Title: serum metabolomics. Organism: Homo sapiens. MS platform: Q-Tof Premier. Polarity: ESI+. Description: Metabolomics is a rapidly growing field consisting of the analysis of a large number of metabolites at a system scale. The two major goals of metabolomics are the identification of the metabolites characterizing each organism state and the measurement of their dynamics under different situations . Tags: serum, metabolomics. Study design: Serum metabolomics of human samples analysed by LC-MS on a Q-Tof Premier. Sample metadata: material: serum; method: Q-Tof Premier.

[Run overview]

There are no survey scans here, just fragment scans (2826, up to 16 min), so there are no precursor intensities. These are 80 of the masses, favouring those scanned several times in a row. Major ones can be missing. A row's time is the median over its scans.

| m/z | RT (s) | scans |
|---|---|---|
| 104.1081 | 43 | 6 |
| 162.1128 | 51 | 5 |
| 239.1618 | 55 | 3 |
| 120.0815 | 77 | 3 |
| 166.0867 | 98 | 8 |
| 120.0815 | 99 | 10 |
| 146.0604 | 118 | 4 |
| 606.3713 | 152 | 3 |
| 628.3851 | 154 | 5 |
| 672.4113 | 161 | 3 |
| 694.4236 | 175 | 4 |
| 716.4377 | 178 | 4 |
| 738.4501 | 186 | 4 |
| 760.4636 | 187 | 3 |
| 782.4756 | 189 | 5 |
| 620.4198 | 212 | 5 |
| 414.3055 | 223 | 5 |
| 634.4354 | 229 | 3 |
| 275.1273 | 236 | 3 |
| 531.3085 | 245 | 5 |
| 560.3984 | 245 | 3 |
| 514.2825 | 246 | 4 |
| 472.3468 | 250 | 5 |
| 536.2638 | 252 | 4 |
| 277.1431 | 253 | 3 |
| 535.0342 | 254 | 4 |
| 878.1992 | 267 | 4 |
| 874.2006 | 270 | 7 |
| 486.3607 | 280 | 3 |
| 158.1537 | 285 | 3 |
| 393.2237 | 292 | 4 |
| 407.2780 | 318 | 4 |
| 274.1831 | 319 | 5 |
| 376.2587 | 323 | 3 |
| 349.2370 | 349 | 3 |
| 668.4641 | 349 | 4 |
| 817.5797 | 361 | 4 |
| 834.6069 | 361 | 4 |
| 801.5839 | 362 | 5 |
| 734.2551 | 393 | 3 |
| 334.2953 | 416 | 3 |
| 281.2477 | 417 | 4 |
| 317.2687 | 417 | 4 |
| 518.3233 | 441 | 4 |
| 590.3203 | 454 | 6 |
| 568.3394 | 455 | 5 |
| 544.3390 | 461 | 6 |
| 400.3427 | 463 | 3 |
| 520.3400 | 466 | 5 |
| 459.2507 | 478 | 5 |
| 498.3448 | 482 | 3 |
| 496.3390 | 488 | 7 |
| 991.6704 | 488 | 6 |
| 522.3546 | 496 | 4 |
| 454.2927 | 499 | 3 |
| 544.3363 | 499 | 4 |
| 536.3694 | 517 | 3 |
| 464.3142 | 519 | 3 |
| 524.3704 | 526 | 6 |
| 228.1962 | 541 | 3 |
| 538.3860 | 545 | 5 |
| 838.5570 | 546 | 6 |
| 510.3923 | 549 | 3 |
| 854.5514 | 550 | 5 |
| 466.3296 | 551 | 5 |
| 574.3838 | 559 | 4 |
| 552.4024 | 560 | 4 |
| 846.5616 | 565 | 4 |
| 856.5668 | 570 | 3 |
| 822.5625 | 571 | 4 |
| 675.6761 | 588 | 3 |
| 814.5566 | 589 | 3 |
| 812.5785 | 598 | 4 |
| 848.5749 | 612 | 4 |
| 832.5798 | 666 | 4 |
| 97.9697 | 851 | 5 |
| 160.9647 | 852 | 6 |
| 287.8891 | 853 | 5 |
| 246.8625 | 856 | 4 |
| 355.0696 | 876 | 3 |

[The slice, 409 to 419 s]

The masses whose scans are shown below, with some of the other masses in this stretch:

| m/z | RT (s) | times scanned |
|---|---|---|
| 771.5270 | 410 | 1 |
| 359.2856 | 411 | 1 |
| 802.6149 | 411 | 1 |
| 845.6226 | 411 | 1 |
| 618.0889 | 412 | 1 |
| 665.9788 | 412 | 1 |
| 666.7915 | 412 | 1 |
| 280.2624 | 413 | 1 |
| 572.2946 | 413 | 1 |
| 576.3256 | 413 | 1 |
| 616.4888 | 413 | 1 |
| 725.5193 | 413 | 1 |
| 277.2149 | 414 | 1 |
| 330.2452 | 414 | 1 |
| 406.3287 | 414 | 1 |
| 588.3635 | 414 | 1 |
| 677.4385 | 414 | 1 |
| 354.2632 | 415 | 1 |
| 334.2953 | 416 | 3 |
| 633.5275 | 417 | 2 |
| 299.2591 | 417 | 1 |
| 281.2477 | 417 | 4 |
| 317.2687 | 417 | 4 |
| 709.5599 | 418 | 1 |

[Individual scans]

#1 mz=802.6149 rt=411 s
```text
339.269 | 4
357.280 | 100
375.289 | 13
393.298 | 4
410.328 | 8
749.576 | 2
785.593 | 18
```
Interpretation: Likely formula C48H80O8 ([M+NH4]+, ion C48H84NO8+).
Peaks:
  785.593 C48H81O8+
  410.328 C24H44NO4+
  375.289 C24H39O3+
  357.280 C24H37O2+

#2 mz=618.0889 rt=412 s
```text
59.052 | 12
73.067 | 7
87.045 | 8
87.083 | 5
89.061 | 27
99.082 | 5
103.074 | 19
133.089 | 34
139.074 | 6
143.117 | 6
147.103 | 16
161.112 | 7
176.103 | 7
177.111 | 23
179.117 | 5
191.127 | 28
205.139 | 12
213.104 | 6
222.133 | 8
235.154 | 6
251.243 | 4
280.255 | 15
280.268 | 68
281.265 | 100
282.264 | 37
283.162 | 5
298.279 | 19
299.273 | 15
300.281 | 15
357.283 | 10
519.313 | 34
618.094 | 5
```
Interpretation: Low-mass fragments fit 89.061 C4H9O2+, 87.045 C4H7O2+. Possible markers: 89.061 (polyethylene glycol unit). No formula scored well. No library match.

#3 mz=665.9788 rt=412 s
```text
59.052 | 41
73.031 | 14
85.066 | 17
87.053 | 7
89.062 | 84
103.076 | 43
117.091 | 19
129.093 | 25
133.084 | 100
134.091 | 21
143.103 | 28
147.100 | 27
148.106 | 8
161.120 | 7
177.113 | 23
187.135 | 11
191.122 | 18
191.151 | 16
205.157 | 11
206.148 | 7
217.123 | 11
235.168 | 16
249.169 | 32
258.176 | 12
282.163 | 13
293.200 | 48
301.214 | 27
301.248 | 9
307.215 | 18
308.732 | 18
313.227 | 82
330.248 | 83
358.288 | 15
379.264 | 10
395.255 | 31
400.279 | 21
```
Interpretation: Low-mass fragments fit 129.093 C7H13O2+, 85.066 C5H9O+. No formula scored well. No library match.

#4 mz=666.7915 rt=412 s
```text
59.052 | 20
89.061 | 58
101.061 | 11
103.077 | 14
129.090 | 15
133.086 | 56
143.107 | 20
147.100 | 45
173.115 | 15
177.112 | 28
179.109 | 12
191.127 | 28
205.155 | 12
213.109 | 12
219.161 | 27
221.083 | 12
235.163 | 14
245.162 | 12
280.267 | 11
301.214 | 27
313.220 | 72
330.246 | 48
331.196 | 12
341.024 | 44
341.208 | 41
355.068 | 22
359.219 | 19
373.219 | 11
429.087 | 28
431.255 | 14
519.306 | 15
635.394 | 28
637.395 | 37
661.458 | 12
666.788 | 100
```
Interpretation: Low-mass fragments fit 103.077 C5H11O2+, 101.061 C5H9O2+, 89.061 C4H9O2+. Possible markers: 89.061 (polyethylene glycol unit). No formula scored well. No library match.

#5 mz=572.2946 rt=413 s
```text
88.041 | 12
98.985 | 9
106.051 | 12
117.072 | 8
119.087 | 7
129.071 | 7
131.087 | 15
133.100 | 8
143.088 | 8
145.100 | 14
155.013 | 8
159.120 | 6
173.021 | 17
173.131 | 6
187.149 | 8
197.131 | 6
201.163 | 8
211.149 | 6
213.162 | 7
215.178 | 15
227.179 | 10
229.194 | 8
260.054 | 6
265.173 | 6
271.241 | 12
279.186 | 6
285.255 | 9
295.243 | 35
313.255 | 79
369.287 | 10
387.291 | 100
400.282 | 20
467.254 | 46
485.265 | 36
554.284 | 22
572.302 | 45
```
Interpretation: A weak lead: LPS 22:5, C28H46NO9P, [M+H]+.
Peaks:
  572.302 precursor
  387.291 C25H39O3+
  313.255 C22H33O+
  271.241 C20H31+
  229.194 C17H25+
  227.179 C17H23+
  211.149 C16H19+
  201.163 C15H21+
  197.131 C8H22O3P+
  187.149 C14H19+
  173.021 C3H10O6P+
  131.087 C10H11+
  129.071 C10H9+
  119.087 C9H11+
  106.051 C3H8NO3+
  98.985 H4O4P+
  88.041 C3H6NO2+

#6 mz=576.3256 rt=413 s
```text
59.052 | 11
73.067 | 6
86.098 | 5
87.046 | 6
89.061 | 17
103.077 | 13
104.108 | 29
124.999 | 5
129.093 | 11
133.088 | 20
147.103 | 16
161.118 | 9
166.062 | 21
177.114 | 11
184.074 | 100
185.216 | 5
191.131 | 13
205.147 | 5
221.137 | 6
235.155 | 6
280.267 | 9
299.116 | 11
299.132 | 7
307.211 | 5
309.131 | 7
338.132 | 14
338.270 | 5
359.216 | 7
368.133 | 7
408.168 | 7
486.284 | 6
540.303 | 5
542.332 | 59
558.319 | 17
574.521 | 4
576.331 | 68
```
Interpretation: Best ion formula, uncertain: C28H51NO9P+.
Peaks:
  576.331 precursor
  558.319 C28H49NO8P+
  338.270 C20H36NO3+
  309.131 C23H17O+
  307.211 C15H31O6+
  280.267 C18H34NO+
  235.155 C11H23O5+
  184.074 C5H15NO4P+
  177.114 C8H17O4+
  166.062 C5H13NO3P+
  161.118 C8H17O3+
  147.103 C7H15O3+
  129.093 C7H13O2+
  124.999 C2H6O4P+
  104.108 C5H14NO+
  103.077 C5H11O2+
  89.061 C4H9O2+
  86.098 C5H12N+

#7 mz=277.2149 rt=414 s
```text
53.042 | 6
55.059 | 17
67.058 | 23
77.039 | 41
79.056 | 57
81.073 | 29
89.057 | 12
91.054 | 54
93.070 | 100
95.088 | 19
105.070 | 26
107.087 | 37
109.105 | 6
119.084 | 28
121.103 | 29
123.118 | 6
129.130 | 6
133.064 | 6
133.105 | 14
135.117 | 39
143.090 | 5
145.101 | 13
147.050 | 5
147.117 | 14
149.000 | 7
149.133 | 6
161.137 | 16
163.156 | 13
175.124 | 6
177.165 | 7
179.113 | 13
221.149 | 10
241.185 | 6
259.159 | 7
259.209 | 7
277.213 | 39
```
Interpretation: Composition C18H29O2+; not identified further. This scan alone may not settle the call.
Peaks:
  177.165 C13H21+
  149.133 C11H17+
  147.117 C11H15+
  145.101 C11H13+
  135.117 C10H15+
  133.064 C9H9O+
  123.118 C9H15+
  107.087 C8H11+
  105.070 C8H9+
  93.070 C7H9+
  91.054 C7H7+
  77.039 C6H5+

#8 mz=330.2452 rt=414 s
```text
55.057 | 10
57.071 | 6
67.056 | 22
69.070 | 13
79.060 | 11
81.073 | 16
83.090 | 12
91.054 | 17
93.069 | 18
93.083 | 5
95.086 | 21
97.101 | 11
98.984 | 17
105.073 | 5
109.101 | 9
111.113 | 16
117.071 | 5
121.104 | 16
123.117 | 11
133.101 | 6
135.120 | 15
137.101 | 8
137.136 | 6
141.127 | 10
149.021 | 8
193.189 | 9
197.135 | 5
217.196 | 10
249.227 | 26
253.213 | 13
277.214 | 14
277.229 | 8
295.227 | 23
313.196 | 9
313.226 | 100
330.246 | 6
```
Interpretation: Low-mass fragments fit 123.117 C9H15+, 117.071 C9H9+, 97.101 C7H13+, 95.086 C7H11+, 69.070 C5H9+, 57.071 C4H9+. No formula scored well. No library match.

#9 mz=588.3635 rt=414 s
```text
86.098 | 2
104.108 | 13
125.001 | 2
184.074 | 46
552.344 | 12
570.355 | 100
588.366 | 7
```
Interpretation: Likely formula C30H54NO8P ([M+H]+, ion C30H55NO8P+).
Peaks:
  588.366 precursor
  570.355 C30H53NO7P+
  552.344 C30H51NO6P+
  184.074 C5H15NO4P+
  104.108 C5H14NO+

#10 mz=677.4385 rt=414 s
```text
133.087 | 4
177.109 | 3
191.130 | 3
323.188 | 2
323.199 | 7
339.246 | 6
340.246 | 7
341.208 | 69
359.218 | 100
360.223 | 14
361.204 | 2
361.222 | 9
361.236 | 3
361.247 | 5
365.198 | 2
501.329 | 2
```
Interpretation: Best ion formula, uncertain: C40H62NaO7+.
Peaks:
  359.218 C20H32NaO4+
  341.208 C20H30NaO3+

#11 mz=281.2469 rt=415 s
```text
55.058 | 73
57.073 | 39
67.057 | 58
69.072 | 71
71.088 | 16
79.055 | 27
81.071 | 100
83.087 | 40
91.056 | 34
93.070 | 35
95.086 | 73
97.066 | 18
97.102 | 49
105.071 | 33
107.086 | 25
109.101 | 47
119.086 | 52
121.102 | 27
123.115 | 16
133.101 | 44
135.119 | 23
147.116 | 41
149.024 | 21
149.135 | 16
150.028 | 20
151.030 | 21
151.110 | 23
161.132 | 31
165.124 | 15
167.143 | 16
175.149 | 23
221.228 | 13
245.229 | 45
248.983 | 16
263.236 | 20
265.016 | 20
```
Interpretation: Composition C18H33O2+; not identified further. Likely class: Fatty Acyls.
Peaks:
  263.236 C18H31O+
  245.229 C18H29+
  221.228 C16H29+
  167.143 C11H19O+
  147.116 C11H15+
  133.101 C10H13+
  121.102 C9H13+
  119.086 C9H11+
  109.101 C8H13+
  107.086 C8H11+
  105.071 C8H9+
  97.102 C7H13+
  97.066 C6H9O+
  95.086 C7H11+
  93.070 C7H9+
  83.087 C6H11+
  81.071 C6H9+
  79.055 C6H7+
  69.072 C5H9+

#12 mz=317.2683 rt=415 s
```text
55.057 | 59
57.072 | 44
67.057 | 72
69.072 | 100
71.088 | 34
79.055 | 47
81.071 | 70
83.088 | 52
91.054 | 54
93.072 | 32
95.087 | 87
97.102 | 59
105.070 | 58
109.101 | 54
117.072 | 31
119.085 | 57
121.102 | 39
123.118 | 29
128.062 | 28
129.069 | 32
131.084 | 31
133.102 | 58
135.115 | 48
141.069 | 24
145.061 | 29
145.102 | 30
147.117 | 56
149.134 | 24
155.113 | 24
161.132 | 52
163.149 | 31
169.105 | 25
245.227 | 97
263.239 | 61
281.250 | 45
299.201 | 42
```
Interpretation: Composition C18H37O4+; not identified further. Likely class: Fatty Acyls.
Peaks:
  281.250 C18H33O2+
  263.239 C18H31O+
  245.227 C18H29+
  163.149 C12H19+
  161.132 C12H17+
  149.134 C11H17+
  147.117 C11H15+
  145.102 C11H13+
  133.102 C10H13+
  123.118 C9H15+
  121.102 C9H13+
  119.085 C9H11+
  117.072 C9H9+
  109.101 C8H13+
  105.070 C8H9+
  97.102 C7H13+
  95.087 C7H11+
  91.054 C7H7+
  81.071 C6H9+
  79.055 C6H7+

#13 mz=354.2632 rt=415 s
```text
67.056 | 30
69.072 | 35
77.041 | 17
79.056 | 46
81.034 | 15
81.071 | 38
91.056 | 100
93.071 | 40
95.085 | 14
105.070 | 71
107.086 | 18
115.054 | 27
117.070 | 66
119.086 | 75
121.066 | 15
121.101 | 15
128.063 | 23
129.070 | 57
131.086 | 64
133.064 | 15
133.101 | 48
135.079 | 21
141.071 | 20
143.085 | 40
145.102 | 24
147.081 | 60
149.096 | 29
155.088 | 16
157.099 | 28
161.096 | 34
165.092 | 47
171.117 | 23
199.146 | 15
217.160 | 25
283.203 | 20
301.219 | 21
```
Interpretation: Likely formula C20H32O4 ([M+NH4]+, ion C20H36NO4+).
Peaks:
  301.219 C20H29O2+
  171.117 C13H15+
  165.092 C10H13O2+
  161.096 C11H13O+
  149.096 C10H13O+
  147.081 C10H11O+
  145.102 C11H13+
  143.085 C11H11+
  141.071 C11H9+
  133.101 C10H13+
  133.064 C9H9O+
  131.086 C10H11+
  129.070 C10H9+
  121.101 C9H13+
  121.066 C8H9O+
  119.086 C9H11+
  117.070 C9H9+
  115.054 C9H7+
  107.086 C8H11+
  105.070 C8H9+
  95.085 C7H11+
  93.071 C7H9+
  91.056 C7H7+
  81.071 C6H9+
  81.034 C5H5O+

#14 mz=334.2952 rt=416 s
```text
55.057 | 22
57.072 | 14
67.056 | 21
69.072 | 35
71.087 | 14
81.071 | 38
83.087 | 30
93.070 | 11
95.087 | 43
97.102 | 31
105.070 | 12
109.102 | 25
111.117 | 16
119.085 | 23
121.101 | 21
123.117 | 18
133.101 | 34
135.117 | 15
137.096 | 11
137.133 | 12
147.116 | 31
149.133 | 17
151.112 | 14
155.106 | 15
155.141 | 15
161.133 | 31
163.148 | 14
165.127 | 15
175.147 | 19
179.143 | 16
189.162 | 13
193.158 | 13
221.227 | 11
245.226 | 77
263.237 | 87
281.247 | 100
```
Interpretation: Likely 9,10-Dihydroxystearic acid, CCCCCCCCC(O)C(O)CCCCCCCC(=O)O or a close isomer (C18H36O4, [M+NH4]+).
Chance of each structure for C18H36O4 [M+NH4]+:
  0.34 9,10-Dihydroxystearic acid, CCCCCCCCC(O)C(O)CCCCCCCC(=O)O
  0.08 9,18-dihydroxyoctadecanoic acid, O=C(O)CCCCCCCC(O)CCCCCCCCCO
  0.04 8,10-dihydroxyoctadecanoic acid, CCCCCCCCC(O)CC(O)CCCCCCC(=O)O
  0.03 6,7-dihydroxyoctadecanoic acid, CCCCCCCCCCCC(O)C(O)CCCCC(=O)O
  0.03 10,18-dihydroxyoctadecanoic acid, O=C(O)CCCCCCCCC(O)CCCCCCCCO
  0.48 other
Peaks:
  281.247 C18H33O2+
  263.237 C18H31O+
  245.226 C18H29+
  221.227 C16H29+
  179.143 C12H19O+
  175.147 C13H19+
  165.127 C11H17O+
  163.148 C12H19+
  161.133 C12H17+
  155.106 C9H15O2+
  151.112 C10H15O+
  149.133 C11H17+
  137.133 C10H17+
  137.096 C9H13O+
  135.117 C10H15+
  133.101 C10H13+
  123.117 C9H15+
  121.101 C9H13+
  119.085 C9H11+
  111.117 C8H15+
  109.102 C8H13+
  105.070 C8H9+
  97.102 C7H13+
  95.087 C7H11+
  93.070 C7H9+
  83.087 C6H11+
  81.071 C6H9+
  71.087 C5H11+

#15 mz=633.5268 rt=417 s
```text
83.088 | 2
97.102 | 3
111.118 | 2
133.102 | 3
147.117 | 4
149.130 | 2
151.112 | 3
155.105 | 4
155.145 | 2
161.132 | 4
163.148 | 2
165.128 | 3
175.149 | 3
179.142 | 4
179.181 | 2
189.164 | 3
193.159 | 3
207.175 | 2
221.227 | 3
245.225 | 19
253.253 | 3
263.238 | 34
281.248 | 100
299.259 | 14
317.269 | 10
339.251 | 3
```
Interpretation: Appears at about the same time as scan 14, and the two masses fit one molecule, C18H36O4, as [M+NH4]+ there and [2M+H]+ here. That would make the ion C36H73O8+.
Peaks:
  317.269 C18H37O4+
  299.259 C18H35O3+
  281.248 C18H33O2+
  263.238 C18H31O+
  179.142 C12H19O+
  161.132 C12H17+

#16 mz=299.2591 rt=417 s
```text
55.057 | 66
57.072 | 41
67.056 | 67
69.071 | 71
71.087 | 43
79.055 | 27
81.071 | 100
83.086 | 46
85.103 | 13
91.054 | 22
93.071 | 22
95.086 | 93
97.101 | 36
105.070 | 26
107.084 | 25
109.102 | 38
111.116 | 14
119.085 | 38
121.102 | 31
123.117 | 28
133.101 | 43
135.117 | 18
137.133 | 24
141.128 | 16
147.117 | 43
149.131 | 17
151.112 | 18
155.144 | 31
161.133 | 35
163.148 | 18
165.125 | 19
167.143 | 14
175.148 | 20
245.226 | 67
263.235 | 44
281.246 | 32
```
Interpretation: Appears at about the same time as scan 14, and together they fit one molecule, C18H36O4, as [M+NH4]+ there and [M+H-H2O]+ here. That would make the ion C18H35O3+.
Peaks:
  245.226 C18H29+
  167.143 C11H19O+
  163.148 C12H19+
  161.133 C12H17+
  155.144 C10H19O+
  151.112 C10H15O+
  147.117 C11H15+
  141.128 C9H17O+
  137.133 C10H17+
  135.117 C10H15+
  133.101 C10H13+
  123.117 C9H15+
  121.102 C9H13+
  119.085 C9H11+
  111.116 C8H15+
  109.102 C8H13+
  105.070 C8H9+
  97.101 C7H13+
  95.086 C7H11+
  93.071 C7H9+
  91.054 C7H7+
  83.086 C6H11+
  81.071 C6H9+
  79.055 C6H7+
  71.087 C5H11+
  69.071 C5H9+

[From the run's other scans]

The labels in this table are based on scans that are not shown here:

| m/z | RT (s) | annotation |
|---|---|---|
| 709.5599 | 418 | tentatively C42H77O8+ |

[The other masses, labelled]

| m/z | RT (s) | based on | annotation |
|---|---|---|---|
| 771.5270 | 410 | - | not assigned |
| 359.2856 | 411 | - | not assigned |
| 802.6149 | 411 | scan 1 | probably C48H80O8 [M+NH4]+ |
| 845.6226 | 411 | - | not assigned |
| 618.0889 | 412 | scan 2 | not assigned |
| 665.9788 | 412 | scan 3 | not assigned |
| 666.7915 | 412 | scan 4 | not assigned |
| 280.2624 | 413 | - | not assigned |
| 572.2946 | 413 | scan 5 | tentatively LPS 22:5, C28H46NO9P [M+H]+ |
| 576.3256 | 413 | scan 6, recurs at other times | tentatively C28H51NO9P+ (perhaps background, or a peak's tail) |
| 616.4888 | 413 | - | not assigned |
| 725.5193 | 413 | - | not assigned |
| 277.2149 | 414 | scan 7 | probably C18H29O2+ |
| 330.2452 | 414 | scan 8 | not assigned |
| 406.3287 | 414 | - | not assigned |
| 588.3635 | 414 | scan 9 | probably C30H54NO8P [M+H]+ |
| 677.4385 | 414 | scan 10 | tentatively C40H62NaO7+ |
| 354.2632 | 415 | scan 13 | probably C20H32O4 [M+NH4]+ |
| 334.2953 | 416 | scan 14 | likely 9,10-Dihydroxystearic acid or an isomer, C18H36O4 [M+NH4]+ |
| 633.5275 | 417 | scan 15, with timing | probably [2M+H]+ of the molecule that gives 334.2953 (likely 9,10-Dihydroxystearic acid or an isomer) |
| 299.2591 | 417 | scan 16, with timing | probably [M+H-H2O]+ of the molecule that gives 334.2953 (likely 9,10-Dihydroxystearic acid or an isomer) |
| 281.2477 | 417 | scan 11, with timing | probably [M+H-2H2O]+ of the molecule that gives 334.2953 (likely 9,10-Dihydroxystearic acid or an isomer) |
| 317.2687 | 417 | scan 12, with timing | probably [M+H]+ of the molecule that gives 334.2953 (likely 9,10-Dihydroxystearic acid or an isomer) |

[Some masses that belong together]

- At 416 s, 5 masses probably come from one molecule, likely 9,10-Dihydroxystearic acid or an isomer (C18H36O4): 334.2953 [M+NH4]+, 317.2687 [M+H]+, 299.2591 [M+H-H2O]+, 281.2477 [M+H-2H2O]+ and 633.5275 [2M+H]+.